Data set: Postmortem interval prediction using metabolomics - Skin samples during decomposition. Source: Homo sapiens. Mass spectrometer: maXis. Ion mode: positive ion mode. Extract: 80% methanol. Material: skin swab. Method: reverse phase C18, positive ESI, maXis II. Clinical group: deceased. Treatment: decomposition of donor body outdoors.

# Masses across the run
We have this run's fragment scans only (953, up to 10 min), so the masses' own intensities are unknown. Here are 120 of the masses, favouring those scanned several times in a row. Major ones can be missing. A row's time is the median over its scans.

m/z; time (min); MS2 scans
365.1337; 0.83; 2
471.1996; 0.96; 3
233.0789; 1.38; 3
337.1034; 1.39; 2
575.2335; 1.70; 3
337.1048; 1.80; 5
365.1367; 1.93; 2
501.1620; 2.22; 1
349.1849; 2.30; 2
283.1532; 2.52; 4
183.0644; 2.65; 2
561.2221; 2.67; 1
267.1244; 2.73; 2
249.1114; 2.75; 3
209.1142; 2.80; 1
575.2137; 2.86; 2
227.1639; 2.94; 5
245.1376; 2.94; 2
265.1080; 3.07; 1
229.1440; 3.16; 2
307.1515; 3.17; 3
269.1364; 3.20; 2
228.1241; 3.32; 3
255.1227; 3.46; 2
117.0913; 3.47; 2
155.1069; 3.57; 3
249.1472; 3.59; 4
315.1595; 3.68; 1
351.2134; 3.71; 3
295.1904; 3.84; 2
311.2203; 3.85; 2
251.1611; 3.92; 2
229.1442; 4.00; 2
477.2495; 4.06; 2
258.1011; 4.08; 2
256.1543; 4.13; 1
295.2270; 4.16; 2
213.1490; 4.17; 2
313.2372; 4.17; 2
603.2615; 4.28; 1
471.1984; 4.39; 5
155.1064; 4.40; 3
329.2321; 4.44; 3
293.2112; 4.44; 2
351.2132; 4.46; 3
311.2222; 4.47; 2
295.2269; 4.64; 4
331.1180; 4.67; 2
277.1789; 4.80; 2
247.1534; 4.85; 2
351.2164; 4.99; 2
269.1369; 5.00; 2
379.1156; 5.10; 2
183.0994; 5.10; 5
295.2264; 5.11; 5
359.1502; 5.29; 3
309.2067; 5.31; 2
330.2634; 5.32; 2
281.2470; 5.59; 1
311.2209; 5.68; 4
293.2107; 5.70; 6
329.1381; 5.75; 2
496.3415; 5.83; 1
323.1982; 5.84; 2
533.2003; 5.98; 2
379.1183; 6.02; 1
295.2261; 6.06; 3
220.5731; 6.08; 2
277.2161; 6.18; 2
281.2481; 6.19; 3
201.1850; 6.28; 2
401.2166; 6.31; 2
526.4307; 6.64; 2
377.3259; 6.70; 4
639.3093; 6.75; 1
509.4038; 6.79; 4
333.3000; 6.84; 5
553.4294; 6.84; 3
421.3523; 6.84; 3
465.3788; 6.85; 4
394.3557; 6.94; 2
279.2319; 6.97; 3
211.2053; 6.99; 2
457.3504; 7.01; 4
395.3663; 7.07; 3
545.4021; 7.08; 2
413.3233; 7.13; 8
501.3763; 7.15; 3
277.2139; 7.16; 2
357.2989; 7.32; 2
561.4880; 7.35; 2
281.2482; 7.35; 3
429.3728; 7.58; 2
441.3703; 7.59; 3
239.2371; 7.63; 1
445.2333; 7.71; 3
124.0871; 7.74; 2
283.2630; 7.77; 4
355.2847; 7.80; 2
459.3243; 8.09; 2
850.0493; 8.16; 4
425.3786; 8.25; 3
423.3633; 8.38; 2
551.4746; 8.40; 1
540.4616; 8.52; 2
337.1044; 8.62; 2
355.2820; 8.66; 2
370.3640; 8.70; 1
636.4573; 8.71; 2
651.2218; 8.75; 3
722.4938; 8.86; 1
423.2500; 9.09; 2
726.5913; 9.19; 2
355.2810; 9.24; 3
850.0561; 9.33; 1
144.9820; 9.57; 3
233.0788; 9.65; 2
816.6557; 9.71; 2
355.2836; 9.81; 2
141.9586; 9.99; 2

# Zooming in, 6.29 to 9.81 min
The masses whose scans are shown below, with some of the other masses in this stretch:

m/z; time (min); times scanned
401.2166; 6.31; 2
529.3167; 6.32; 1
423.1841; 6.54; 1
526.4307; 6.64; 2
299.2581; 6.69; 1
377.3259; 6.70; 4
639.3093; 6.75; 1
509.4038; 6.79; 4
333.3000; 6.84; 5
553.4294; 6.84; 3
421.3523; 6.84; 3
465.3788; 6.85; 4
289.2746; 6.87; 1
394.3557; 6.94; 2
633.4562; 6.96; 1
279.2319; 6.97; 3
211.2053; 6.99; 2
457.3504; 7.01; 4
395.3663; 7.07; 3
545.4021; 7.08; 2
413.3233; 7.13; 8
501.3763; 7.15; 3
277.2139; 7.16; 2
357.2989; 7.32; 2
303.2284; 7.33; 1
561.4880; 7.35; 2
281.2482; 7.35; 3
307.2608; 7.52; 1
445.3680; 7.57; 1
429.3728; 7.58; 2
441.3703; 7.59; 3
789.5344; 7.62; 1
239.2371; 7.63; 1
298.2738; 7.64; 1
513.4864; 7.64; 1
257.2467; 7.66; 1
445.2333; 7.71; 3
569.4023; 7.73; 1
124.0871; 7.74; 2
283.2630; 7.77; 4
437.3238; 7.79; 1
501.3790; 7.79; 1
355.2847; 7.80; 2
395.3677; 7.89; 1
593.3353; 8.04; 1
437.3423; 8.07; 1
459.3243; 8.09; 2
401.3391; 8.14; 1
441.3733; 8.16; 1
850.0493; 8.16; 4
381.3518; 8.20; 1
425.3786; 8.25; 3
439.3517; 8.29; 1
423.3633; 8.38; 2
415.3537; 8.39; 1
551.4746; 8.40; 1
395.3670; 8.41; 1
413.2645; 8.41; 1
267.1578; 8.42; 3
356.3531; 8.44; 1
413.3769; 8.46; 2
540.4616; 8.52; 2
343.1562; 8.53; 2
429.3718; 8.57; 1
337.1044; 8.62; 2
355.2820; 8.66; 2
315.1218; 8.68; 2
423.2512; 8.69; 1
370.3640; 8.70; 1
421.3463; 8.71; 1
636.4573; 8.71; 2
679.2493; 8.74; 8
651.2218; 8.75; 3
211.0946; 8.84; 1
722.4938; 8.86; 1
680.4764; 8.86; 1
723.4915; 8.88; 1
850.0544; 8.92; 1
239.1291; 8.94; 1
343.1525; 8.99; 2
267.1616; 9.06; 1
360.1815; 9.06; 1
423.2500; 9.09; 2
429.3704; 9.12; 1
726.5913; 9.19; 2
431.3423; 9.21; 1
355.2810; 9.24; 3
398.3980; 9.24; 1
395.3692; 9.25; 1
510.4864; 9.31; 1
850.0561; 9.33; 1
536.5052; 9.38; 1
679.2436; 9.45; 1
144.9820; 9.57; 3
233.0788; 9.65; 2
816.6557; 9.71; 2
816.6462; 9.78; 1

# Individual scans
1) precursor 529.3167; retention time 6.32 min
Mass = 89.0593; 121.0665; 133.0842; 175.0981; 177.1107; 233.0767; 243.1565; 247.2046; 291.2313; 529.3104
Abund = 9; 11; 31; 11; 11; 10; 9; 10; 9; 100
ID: By mass alone: 89.0593 C4H9O2+.

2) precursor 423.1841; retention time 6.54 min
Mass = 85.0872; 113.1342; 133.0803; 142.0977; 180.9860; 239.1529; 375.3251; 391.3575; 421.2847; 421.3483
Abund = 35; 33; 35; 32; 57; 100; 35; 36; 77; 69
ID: By mass alone: 113.1342 C8H17+.

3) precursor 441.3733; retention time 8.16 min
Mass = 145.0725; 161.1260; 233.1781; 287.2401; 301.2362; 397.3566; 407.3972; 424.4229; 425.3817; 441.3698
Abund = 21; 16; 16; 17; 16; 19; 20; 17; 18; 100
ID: Ion formula probably C30H49O2+. A better scan would help confirm this. Much of the strong signal is not assigned to this ion.

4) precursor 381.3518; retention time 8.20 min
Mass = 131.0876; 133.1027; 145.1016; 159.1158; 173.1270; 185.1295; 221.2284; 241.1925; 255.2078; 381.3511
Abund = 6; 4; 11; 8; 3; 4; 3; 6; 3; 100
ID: Ion formula probably C28H45+.

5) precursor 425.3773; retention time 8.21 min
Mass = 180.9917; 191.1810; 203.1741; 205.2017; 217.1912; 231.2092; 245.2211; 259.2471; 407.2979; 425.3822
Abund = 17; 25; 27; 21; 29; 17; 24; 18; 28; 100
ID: Ion formula probably C30H49O+. Much of the strong signal is not assigned to this ion.

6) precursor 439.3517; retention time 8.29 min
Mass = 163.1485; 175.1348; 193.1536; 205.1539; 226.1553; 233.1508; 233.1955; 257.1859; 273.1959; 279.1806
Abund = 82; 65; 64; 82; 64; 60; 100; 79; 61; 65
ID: Ion formula probably C30H47O2+. A better scan would help confirm this.

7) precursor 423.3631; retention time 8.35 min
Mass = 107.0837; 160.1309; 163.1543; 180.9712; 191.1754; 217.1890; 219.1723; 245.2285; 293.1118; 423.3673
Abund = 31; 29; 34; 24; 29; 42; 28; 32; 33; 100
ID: Ion formula probably C30H47O+. A better scan would help confirm this. Much of the strong signal is not assigned to this ion.

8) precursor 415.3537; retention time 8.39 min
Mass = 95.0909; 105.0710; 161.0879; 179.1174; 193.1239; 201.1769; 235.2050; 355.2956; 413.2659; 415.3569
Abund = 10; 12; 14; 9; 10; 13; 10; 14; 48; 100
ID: Ion formula probably C28H47O2+. A better scan would help confirm this.

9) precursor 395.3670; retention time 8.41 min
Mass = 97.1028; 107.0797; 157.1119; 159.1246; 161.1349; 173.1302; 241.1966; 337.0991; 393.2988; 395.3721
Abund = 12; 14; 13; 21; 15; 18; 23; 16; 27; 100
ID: Ion formula probably C29H47+. A better scan would help confirm this. Much of the strong signal is not assigned to this ion.

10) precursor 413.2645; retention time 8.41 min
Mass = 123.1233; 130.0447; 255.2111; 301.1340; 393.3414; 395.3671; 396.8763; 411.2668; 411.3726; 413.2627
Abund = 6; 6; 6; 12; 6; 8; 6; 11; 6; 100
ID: Ion formula probably C24H38NaO4+. A better scan would help confirm this.

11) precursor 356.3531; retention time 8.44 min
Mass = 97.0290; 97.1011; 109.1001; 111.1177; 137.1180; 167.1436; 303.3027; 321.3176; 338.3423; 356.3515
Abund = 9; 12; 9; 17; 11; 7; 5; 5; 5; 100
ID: Tentatively 22-aminodocosanoic acid, NCCCCCCCCCCCCCCCCCCCCCC(=O)O or a related isomer (C22H45NO2, [M+H]+). (p = 0.52). Class: Fatty Acyls.
Peak formulas, by exact mass:
97.1011: C7H13+
109.1001: C8H13+
111.1177: C8H15+
167.1436: C11H19O+
303.3027: C22H39+ (loss of 2 H2O + NH3)
321.3176: C22H41O+ (loss of H2O + NH3)
338.3423: C22H44NO+ (loss of H2O)
356.3515: precursor

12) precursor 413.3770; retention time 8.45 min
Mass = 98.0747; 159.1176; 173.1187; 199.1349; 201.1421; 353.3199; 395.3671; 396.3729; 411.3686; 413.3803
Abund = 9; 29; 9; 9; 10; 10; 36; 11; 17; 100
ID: Ion formula probably C29H49O+.

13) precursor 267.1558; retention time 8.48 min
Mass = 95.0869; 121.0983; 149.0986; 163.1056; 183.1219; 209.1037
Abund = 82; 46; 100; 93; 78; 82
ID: Ion formula probably C15H23O4+. A better scan would help confirm this.

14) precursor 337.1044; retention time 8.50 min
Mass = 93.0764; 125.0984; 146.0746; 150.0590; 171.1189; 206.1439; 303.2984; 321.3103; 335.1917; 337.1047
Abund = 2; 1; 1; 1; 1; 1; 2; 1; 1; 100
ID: Ion formula probably C18H18NaO5+. Another ion of the same compound would help confirm this.

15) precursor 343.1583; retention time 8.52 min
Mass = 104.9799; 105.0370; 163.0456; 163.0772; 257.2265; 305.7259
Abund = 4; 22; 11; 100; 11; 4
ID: Formula candidates: C18H23N4OS+ 0.30.

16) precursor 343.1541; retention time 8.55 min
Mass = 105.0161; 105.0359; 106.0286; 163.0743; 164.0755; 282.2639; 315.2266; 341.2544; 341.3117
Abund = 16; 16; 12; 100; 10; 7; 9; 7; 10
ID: Tentatively Di(propylene glycol) dibenzoate, CC(COCC(C)OC(=O)c1ccccc1)OC(=O)c1ccccc1 or a related isomer (C20H22O5, [M+H]+). A better scan would help confirm this. (p = 0.67).
Peak formulas, by exact mass:
163.0743: C10H11O2+
Candidates for C20H22O5 [M+H]+, with the chance of each:
Di(propylene glycol) dibenzoate, CC(COCC(C)OC(=O)c1ccccc1)OC(=O)c1ccccc1: 0.20
2-(2-benzoyloxypropoxy)propyl benzoate, CC(COC(=O)c1ccccc1)OCC(C)OC(=O)c1ccccc1: 0.06
3-(3-benzoyloxypropoxy)propyl benzoate, O=C(OCCCOCCCOC(=O)c1ccccc1)c1ccccc1: 0.05
2-(1-benzoyloxypropan-2-yloxy)propyl benzoate, CC(COC(=O)c1ccccc1)OC(C)COC(=O)c1ccccc1: 0.03
other: 0.66

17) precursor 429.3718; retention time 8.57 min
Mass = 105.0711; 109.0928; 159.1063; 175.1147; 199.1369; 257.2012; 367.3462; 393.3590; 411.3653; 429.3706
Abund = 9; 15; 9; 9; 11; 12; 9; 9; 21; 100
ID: Ion formula probably C29H49O2+.

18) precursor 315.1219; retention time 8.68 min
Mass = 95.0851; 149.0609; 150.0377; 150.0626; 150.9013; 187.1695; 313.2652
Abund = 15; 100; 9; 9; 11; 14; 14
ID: Ion formula probably C18H19O5+. (p = 0.61).
Peak formulas, by exact mass:
95.0851: C7H11+
149.0609: C9H9O2+
Candidates for C18H18O5 [M+H]+, with the chance of each:
Diethylene glycol dibenzoate, O=C(OCCOCCOC(=O)c1ccccc1)c1ccccc1: 0.20
other: 0.80

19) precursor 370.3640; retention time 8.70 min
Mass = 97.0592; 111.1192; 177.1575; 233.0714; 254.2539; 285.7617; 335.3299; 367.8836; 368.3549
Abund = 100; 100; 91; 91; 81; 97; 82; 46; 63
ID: Ion formula probably C23H48NO2+. A better scan would help confirm this.

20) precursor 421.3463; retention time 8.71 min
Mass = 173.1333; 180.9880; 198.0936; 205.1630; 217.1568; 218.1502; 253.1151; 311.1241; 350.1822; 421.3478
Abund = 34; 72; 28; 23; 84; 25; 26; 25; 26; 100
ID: Ion formula probably C30H45O+. A better scan would help confirm this. Much of the strong signal is not assigned to this ion.

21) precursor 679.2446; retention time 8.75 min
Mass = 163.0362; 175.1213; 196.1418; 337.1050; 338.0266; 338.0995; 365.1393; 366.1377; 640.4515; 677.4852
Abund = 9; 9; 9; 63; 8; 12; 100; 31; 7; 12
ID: No confident match or formula.

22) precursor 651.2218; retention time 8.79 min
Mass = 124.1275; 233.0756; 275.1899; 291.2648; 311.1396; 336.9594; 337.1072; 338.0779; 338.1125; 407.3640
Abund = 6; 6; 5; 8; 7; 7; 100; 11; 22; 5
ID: Ion formula probably C36H36NaO10+. A better scan would help confirm this. (p = 0.87).
Peak formulas, by exact mass:
311.1396: C21H20NaO+

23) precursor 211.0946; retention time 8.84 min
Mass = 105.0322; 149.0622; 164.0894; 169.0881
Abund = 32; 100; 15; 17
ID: Ion formula probably C11H15O4+. Much of the strong signal is not assigned to this ion.

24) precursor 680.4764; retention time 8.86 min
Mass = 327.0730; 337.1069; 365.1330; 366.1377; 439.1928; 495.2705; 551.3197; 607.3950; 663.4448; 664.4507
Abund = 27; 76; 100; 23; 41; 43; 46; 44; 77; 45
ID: Ion formula probably C42H67NO4P+.

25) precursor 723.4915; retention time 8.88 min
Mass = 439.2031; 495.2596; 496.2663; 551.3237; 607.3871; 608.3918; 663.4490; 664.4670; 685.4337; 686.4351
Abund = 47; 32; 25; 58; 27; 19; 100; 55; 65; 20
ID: Ion formula probably C39H73NaO8P+. Another ion of the same compound would help confirm this. Much of the strong signal is not assigned to this ion.

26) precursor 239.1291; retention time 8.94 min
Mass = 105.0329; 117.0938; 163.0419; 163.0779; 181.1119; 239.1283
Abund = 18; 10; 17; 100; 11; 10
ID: Ion formula C13H19O4+; adduct and structure open. A better scan would help confirm this. Much of the strong signal is not assigned to this ion.

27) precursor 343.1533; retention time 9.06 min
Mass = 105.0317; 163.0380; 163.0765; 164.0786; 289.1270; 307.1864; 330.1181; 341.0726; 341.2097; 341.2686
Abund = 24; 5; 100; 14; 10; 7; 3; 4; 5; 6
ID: [M+H]+ of C20H22O5; best candidate, uncertain: Di(propylene glycol) dibenzoate, CC(COCC(C)OC(=O)c1ccccc1)OC(=O)c1ccccc1. A better scan would help confirm this. (p = 0.55).
Peak formulas, by exact mass:
163.0380: C9H7O3+
163.0765: C10H11O2+
Candidates for C20H22O5 [M+H]+, with the chance of each:
Di(propylene glycol) dibenzoate, CC(COCC(C)OC(=O)c1ccccc1)OC(=O)c1ccccc1: 0.55
3-(3-benzoyloxypropoxy)propyl benzoate, O=C(OCCCOCCCOC(=O)c1ccccc1)c1ccccc1: 0.10
2-(2-benzoyloxypropoxy)propyl benzoate, CC(COC(=O)c1ccccc1)OCC(C)OC(=O)c1ccccc1: 0.06
3-(2-benzoyloxypropoxy)propyl benzoate, CC(COCCCOC(=O)c1ccccc1)OC(=O)c1ccccc1: 0.03
other: 0.26

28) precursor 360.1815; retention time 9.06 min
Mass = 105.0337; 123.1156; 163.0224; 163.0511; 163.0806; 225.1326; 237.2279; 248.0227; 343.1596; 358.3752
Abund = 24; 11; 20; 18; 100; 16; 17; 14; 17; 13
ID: Ion formula C20H26NO5+; adduct and structure open. A better scan would help confirm this. Much of the strong signal is not assigned to this ion.

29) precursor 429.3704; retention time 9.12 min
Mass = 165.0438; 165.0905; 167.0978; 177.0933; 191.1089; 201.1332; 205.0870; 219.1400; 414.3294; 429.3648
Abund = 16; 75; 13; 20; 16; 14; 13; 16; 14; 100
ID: Formula candidates: C29H49O2+ 0.32.

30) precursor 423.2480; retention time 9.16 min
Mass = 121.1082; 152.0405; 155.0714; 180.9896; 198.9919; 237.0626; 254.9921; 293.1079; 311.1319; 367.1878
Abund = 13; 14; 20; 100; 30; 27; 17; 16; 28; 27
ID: Ion formula probably C20H40O7P+. A better scan would help confirm this.

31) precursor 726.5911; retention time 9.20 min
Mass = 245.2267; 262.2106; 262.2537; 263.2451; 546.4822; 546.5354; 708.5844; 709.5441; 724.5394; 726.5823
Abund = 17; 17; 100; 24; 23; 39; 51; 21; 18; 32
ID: Tentatively the lipid HexCer 36:2;O2 (C42H79NO8, [M+H]+). A better scan would help confirm this. (p = 0.55).
Peak formulas, by exact mass:
245.2267: C18H29+
262.2537: C18H32N+
708.5844: C42H78NO7+ (loss of H2O)
726.5823: precursor

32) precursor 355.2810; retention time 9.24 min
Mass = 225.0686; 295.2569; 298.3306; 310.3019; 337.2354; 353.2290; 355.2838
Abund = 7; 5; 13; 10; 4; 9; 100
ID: Ion formula probably C21H39O4+. A better scan would help confirm this.

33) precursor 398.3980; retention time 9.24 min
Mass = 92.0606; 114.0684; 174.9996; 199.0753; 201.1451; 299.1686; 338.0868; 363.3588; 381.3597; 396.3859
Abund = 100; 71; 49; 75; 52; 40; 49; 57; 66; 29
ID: Ion formula probably C25H52NO2+.

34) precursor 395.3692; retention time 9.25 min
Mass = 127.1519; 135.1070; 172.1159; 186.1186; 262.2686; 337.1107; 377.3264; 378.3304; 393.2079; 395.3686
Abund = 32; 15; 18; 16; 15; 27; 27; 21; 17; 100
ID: Ion formula probably C29H47+. A better scan would help confirm this. Much of the strong signal is not assigned to this ion.

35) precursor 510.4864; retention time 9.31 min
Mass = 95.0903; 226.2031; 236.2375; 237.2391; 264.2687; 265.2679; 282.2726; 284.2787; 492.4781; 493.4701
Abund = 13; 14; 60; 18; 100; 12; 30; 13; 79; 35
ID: Ion C32H64NO3+, likely [M+H]+ of C32H63NO3; structure open. (p = 0.90). Class: Sphingolipids.
Peak formulas, by exact mass:
236.2375: C16H30N+
264.2687: C18H34N+
492.4781: C32H62NO2+ (loss of H2O)

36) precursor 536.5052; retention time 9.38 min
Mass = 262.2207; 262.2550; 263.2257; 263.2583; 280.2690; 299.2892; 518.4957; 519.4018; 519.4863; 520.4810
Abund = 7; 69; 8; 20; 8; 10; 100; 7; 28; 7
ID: Likely the lipid Cer 34:2;O2 (C34H65NO3, [M+H]+). (p = 0.75).
Peak formulas, by exact mass:
262.2550: C18H32N+
518.4957: C34H64NO2+ (loss of H2O)

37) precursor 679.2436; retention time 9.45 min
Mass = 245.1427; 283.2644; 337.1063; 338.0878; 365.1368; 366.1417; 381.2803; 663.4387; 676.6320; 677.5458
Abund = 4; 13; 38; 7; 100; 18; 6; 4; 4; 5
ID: Not annotated.

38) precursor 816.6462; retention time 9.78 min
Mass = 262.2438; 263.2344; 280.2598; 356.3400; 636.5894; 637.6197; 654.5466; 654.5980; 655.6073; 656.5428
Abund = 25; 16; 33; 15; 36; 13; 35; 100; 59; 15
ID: Ion formula probably C46H90NO10+. A better scan would help confirm this. (p = 0.68).
Peak formulas, by exact mass:
263.2344: C18H31O+
636.5894: C40H78NO4+
637.6197: C41H81O4+
654.5980: C40H80NO5+
655.6073: C44H79O3+
656.5428: C38H74NO7+

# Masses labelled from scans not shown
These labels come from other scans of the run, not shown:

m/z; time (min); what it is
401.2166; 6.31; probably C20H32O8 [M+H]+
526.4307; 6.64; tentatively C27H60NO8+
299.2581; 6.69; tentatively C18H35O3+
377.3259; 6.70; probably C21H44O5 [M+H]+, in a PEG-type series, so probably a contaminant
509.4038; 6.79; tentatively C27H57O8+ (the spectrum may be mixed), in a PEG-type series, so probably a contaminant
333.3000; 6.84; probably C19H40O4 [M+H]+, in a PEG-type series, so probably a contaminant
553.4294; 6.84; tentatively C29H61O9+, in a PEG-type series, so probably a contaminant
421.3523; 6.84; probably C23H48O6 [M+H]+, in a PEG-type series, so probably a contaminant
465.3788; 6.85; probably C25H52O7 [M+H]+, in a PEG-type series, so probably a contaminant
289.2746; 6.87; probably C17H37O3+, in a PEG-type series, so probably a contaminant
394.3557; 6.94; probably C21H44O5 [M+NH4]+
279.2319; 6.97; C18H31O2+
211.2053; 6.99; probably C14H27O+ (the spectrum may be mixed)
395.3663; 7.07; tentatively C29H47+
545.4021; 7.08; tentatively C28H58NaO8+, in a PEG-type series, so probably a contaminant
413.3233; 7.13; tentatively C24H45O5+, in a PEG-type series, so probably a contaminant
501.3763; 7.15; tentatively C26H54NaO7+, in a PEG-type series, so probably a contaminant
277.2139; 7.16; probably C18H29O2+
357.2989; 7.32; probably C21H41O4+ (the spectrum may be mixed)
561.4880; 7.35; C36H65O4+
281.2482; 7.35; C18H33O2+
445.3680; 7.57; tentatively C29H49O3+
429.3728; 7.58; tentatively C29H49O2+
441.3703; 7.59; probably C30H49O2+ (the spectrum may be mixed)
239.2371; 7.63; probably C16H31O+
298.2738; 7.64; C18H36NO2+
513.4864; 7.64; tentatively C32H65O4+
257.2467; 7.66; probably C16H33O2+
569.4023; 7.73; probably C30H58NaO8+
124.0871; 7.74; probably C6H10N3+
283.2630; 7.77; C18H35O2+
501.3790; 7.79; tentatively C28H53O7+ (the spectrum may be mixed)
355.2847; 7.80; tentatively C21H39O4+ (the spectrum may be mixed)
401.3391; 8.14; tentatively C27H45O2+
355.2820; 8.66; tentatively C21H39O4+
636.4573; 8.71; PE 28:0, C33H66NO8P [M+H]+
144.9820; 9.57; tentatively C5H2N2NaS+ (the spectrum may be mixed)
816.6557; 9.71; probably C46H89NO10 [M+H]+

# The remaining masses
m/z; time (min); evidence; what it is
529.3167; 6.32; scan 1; not assigned
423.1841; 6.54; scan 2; not assigned
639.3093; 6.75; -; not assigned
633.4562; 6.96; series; probably a PEG-type polymer or detergent, one of a series 44.026 Da apart in neutral mass
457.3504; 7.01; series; probably a PEG-type polymer or detergent, one of a series 44.026 Da apart in neutral mass
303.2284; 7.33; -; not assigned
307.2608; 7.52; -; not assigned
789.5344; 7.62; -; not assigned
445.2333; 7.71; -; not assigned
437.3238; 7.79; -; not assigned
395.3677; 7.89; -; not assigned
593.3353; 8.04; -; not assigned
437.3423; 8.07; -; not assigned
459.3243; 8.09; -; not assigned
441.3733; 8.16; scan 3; tentatively C30H49O2+ (the spectrum may be mixed)
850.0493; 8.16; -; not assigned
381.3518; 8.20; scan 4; tentatively C28H45+
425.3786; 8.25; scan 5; tentatively C30H49O+ (the spectrum may be mixed)
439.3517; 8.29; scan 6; tentatively C30H47O2+
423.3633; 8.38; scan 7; tentatively C30H47O+ (the spectrum may be mixed)
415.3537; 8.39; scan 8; tentatively C28H47O2+
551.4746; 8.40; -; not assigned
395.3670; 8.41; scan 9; tentatively C29H47+ (the spectrum may be mixed)
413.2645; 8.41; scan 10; tentatively C24H38NaO4+
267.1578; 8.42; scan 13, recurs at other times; tentatively C15H23O4+ (perhaps background, or a peak's tail)
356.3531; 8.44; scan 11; tentatively 22-aminodocosanoic acid or an isomer, C22H45NO2 [M+H]+
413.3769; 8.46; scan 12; tentatively C29H49O+
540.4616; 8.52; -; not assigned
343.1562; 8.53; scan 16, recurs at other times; tentatively Di(propylene glycol) dibenzoate or an isomer, C20H22O5 [M+H]+, usually a lab contaminant (perhaps background, or a peak's tail)
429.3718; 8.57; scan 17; tentatively C29H49O2+
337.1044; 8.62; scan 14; tentatively C18H18NaO5+
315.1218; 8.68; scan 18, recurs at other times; tentatively C18H19O5+ (perhaps background, or a peak's tail)
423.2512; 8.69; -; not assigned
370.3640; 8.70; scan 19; tentatively C23H48NO2+
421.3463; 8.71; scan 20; tentatively C30H45O+ (the spectrum may be mixed)
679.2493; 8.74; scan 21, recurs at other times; not assigned (perhaps background, or a peak's tail)
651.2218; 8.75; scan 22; tentatively C36H36NaO10+
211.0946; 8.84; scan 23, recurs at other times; tentatively C11H15O4+ (the spectrum may be mixed) (perhaps background, or a peak's tail)
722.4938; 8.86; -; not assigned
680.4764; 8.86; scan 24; tentatively C42H67NO4P+
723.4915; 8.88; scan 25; tentatively C39H73NaO8P+ (the spectrum may be mixed)
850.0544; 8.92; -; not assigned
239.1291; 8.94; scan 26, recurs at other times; probably C13H19O4+ (the spectrum may be mixed) (perhaps background, or a peak's tail)
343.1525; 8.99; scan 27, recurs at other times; tentatively Di(propylene glycol) dibenzoate, C20H22O5 [M+H]+, usually a lab contaminant (perhaps background, or a peak's tail)
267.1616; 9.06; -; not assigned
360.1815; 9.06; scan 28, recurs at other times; probably C20H26NO5+ (the spectrum may be mixed) (perhaps background, or a peak's tail)
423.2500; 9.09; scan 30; tentatively C20H40O7P+
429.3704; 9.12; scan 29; not assigned
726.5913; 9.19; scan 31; tentatively HexCer 36:2;O2, C42H79NO8 [M+H]+
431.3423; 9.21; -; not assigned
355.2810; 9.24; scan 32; tentatively C21H39O4+
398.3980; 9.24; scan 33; tentatively C25H52NO2+
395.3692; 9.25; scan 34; tentatively C29H47+ (the spectrum may be mixed)
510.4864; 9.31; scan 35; probably C32H63NO3 [M+H]+
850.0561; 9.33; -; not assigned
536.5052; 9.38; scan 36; likely Cer 34:2;O2, C34H65NO3 [M+H]+
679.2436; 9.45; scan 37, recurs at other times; not assigned (perhaps background, or a peak's tail)
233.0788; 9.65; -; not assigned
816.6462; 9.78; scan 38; tentatively C46H90NO10+